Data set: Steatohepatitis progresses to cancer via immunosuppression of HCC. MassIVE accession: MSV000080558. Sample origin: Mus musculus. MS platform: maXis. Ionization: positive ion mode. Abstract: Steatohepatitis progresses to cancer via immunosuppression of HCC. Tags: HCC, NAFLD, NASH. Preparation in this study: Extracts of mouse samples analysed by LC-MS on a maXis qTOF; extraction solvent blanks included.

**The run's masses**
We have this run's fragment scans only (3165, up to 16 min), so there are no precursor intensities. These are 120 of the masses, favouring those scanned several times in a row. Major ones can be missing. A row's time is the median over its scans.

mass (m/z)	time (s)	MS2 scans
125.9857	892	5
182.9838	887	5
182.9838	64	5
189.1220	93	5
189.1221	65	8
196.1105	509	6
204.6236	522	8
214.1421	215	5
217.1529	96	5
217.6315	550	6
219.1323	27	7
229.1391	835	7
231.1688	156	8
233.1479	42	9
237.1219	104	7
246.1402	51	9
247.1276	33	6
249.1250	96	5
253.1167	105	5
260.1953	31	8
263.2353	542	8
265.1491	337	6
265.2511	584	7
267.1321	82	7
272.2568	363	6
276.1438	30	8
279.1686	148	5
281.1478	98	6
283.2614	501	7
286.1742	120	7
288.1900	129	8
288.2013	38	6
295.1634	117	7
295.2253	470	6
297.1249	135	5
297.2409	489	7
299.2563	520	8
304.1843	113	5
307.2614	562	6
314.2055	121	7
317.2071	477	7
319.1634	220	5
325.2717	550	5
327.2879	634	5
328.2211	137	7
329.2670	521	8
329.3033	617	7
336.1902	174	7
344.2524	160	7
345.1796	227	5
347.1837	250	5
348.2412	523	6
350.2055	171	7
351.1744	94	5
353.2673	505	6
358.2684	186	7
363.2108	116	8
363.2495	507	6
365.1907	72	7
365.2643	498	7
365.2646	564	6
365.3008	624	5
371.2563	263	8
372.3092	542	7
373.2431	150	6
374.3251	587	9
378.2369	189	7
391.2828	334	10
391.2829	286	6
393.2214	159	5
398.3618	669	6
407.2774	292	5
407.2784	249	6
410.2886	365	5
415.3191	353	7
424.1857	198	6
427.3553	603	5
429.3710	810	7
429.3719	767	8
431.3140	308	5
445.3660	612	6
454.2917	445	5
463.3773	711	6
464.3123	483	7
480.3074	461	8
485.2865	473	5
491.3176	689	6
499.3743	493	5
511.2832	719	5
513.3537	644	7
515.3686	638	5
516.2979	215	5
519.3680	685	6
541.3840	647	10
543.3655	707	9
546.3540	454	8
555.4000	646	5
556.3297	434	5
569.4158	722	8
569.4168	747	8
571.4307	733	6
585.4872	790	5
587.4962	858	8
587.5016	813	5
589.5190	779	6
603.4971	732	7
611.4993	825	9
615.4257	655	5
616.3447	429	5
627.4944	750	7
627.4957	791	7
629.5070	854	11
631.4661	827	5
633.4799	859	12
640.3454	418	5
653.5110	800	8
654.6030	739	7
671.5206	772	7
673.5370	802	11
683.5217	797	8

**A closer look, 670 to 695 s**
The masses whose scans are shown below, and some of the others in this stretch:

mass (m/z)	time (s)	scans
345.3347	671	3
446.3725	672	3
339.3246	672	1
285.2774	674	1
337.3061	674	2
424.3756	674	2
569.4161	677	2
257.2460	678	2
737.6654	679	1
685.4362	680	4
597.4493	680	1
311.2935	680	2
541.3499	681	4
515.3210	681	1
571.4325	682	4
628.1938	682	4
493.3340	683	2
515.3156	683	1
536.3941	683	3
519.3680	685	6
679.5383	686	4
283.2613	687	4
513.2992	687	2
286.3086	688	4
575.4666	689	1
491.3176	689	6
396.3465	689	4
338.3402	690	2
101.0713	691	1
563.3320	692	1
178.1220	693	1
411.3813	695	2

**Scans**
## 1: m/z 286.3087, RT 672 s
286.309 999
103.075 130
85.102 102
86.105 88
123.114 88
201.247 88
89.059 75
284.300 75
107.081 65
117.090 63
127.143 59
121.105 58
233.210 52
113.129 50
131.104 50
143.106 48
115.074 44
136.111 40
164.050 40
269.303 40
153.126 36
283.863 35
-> Best ion formula, uncertain: C18H40NO+. A better scan would help confirm this.

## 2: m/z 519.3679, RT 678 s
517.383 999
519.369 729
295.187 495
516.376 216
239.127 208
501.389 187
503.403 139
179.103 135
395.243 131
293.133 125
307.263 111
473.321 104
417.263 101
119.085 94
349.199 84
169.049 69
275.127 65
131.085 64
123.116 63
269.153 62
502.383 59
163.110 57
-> By mass alone: 131.085 C10H11+, 123.116 C9H15+, 119.085 C9H11+. No confident formula. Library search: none.

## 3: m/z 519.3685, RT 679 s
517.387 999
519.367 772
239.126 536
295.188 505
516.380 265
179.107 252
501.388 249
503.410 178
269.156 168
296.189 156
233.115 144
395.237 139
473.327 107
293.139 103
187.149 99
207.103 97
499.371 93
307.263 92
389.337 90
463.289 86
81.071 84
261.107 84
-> Neutral losses: C2H6O to 473.327. No confident formula. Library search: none.

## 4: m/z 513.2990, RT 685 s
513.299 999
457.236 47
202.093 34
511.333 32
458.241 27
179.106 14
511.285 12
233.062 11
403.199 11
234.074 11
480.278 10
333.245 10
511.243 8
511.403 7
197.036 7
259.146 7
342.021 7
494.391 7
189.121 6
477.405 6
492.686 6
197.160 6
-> Neutral losses: C4H8 to 457.236. No confident formula. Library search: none.

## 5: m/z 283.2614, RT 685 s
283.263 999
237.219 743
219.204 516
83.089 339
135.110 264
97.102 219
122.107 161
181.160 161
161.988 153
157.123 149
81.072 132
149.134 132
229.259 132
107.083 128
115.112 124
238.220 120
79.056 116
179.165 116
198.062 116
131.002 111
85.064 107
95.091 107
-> Probably FA 16:1 ethyl ester, C18H34O2, as [M+H]+.

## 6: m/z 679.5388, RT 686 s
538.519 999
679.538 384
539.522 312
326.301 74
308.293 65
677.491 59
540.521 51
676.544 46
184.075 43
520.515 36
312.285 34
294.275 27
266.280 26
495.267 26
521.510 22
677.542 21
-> Tentatively the lipid PE-Cer 34:0;O3 (C36H75N2O7P, [M+H]+). (p = 0.61).
Peaks:
  184.075 C12H10NO+
  308.293 C20H38NO+
  538.519 C34H68NO3+
  679.538 precursor

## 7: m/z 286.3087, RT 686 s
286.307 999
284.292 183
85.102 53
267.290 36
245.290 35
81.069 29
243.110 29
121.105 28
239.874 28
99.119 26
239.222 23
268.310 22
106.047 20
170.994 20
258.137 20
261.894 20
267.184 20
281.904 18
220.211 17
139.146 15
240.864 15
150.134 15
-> Best ion formula, uncertain: C18H40NO+.

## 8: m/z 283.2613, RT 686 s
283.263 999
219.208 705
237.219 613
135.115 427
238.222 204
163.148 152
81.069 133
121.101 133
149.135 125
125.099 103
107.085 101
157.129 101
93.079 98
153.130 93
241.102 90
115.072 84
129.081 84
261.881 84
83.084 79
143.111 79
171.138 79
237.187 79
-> Probably FA 16:1 ethyl ester, C18H34O2, as [M+H]+. (p = 0.75).
Peaks:
  81.069 C6H9+
  83.084 C6H11+
  107.085 C8H11+
  121.101 C9H13+
  135.115 C10H15+
  171.138 C10H19O2+
  219.208 C16H27+
  237.219 C16H29O+
  283.263 precursor

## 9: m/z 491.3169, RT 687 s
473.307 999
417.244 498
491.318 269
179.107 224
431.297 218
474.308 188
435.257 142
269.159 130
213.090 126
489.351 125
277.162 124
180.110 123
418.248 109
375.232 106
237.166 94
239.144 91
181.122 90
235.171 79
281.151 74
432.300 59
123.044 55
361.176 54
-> Neutral losses: H2O to 473.307, C4H8 to 435.257, C2H4O2 to 431.297. By mass alone: 123.044 C7H7O2+. No confident formula. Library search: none.

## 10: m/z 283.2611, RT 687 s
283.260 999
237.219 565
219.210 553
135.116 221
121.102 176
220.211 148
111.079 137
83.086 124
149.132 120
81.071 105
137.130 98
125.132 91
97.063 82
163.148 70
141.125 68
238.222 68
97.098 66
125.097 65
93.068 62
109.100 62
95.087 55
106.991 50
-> C18H35O2+; most likely C18H34O2 as [M+H]+. No structure assigned. (p = 0.83).
Peaks:
  83.086 C6H11+
  93.068 C7H9+
  97.063 C6H9O+
  109.100 C8H13+
  111.079 C7H11O+
  125.097 C8H13O+
  125.132 C9H17+
  135.116 C10H15+
  149.132 C11H17+
  219.210 C16H27+
  237.219 C16H29O+
  283.260 precursor

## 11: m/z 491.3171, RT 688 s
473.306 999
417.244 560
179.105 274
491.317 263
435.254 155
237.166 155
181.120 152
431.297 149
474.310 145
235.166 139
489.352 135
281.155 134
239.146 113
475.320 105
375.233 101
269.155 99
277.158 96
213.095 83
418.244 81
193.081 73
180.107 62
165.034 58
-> Neutral losses: H2O to 473.306, C4H8 to 435.254, C2H4O2 to 431.297. No confident formula. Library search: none.

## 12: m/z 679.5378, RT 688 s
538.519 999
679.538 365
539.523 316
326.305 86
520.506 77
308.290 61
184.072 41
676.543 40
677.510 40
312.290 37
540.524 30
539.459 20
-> Tentatively the lipid PE-Cer 34:0;O3 (C36H75N2O7P, [M+H]+). (p = 0.62).
Peaks:
  184.072 C5H15NO4P+
  326.305 C20H40NO2+
  520.506 C34H66NO2+
  538.519 C34H68NO3+
  679.538 precursor

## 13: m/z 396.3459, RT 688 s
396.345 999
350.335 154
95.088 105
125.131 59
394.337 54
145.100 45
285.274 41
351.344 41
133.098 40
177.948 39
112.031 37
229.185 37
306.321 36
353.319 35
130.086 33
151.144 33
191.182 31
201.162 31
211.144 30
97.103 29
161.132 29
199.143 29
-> Best ion formula, uncertain: C24H46NO3+.

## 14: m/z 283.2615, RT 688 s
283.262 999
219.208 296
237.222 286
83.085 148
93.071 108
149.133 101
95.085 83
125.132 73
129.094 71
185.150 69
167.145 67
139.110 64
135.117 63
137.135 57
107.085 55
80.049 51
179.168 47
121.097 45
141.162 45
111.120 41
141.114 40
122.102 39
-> Ion formula C18H35O2+; adduct and structure open.

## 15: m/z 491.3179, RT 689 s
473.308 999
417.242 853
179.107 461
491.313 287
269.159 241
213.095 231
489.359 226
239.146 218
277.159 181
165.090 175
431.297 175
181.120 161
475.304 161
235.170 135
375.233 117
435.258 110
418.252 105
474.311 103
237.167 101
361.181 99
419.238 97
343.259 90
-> Neutral losses: H2O to 473.308, C4H8 to 435.258, C2H4O2 to 431.297. No confident formula. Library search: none.

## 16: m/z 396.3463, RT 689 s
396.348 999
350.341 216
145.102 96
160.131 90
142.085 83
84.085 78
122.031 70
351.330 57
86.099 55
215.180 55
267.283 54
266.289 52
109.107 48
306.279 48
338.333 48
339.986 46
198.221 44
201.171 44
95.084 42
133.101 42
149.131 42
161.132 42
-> Best ion formula, uncertain: C24H46NO3+.

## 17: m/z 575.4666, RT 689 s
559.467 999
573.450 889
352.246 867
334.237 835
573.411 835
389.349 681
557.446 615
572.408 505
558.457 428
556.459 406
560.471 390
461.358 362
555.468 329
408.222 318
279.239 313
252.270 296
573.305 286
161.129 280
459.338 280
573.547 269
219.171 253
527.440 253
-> Best ion formula, uncertain: C36H63O5+. A better scan would help confirm this. Much of the strong signal is not assigned to this ion.

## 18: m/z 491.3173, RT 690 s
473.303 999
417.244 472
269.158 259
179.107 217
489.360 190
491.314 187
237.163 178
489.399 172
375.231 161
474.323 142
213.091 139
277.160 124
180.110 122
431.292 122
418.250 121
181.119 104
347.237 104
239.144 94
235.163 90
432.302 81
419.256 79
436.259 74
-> No confident formula. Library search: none.

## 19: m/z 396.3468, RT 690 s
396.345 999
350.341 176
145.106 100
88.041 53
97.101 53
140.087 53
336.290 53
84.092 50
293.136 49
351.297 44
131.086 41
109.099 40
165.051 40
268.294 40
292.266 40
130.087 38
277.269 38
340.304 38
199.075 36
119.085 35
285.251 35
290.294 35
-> Best ion formula, uncertain: C24H46NO3+. A better scan would help confirm this.

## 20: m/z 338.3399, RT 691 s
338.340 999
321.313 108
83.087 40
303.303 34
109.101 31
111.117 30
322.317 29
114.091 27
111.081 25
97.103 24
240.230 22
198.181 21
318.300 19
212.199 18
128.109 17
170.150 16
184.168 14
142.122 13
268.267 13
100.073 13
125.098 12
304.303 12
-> Probably FA 22:1 amide, C22H43NO, as [M+H]+. (p = 0.79).
Peaks:
  109.101 C8H13+
  111.081 C7H11O+
  111.117 C8H15+
  114.091 C6H12NO+
  142.122 C8H16NO+
  184.168 C11H22NO+
  212.199 C13H26NO+
  240.230 C15H30NO+
  303.303 C22H39+
  321.313 C22H41O+
  338.340 precursor

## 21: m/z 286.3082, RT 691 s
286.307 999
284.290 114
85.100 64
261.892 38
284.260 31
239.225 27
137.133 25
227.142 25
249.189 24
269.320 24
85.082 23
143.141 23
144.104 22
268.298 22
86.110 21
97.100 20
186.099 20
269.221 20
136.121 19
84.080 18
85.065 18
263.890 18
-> Ion formula C18H40NO+; adduct and structure open. A better scan would help confirm this.

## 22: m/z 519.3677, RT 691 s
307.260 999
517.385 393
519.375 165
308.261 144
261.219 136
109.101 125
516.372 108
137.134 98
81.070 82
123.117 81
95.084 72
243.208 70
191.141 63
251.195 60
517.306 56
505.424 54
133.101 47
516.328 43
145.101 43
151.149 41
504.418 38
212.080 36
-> By mass alone: 123.117 C9H15+, 109.101 C8H13+, 81.070 C6H9+. No confident formula. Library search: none.

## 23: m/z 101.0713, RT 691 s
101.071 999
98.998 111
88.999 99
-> Best ion formula, uncertain: C4H9N2O+. A better scan would help confirm this.

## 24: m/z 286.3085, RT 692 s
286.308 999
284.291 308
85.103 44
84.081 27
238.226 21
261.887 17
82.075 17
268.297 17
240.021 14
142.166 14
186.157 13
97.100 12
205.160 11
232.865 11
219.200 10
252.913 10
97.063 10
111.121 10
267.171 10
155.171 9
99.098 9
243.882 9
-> Ion formula C18H40NO+; adduct and structure open.

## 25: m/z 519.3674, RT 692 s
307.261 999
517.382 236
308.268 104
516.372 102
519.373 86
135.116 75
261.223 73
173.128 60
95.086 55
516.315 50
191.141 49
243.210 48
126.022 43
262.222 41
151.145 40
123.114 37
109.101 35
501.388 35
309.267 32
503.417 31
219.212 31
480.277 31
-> Best ion formula, uncertain: C31H51O6+. (p = 0.53).
Peaks:
  95.086 C7H11+
  135.116 C10H15+
  243.210 C18H27+
  307.261 C20H35O2+

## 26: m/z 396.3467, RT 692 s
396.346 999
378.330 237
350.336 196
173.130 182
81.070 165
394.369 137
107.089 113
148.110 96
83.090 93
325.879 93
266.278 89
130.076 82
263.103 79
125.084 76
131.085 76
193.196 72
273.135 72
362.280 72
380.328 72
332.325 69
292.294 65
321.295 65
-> Best ion formula, uncertain: C24H46NO3+. A better scan would help confirm this.

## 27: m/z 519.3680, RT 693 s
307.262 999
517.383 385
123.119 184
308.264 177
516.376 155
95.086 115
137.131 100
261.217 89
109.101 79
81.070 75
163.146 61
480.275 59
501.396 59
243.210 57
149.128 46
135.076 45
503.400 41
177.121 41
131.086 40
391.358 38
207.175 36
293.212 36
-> By mass alone: 109.101 C8H13+, 95.086 C7H11+, 81.070 C6H9+. No confident formula. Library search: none.

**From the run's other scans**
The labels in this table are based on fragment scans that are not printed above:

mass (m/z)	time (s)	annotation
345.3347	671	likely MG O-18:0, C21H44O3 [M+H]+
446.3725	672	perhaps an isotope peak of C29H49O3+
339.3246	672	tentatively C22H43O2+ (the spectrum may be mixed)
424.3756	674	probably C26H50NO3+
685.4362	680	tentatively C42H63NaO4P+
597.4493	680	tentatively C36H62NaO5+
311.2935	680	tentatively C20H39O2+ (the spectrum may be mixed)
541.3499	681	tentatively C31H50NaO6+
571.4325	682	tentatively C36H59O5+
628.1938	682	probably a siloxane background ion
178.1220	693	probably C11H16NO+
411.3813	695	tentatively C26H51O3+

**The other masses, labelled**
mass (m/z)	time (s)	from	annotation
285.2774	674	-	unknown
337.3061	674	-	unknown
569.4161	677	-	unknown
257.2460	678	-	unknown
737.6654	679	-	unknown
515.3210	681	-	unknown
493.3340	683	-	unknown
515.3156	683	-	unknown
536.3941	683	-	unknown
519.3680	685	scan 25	tentatively C31H51O6+
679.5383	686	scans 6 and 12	tentatively PE-Cer 34:0;O3, C36H75N2O7P [M+H]+
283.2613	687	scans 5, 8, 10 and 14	likely FA 16:1 ethyl ester, C18H34O2 [M+H]+
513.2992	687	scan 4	unknown
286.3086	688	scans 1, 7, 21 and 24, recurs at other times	tentatively C18H40NO+ (perhaps background, or a peak's tail)
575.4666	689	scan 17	tentatively C36H63O5+ (the spectrum may be mixed)
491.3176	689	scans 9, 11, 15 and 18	unknown
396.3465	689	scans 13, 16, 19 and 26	tentatively C24H46NO3+
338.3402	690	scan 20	likely FA 22:1 amide, C22H43NO [M+H]+, usually a lab contaminant
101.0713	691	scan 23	tentatively C4H9N2O+
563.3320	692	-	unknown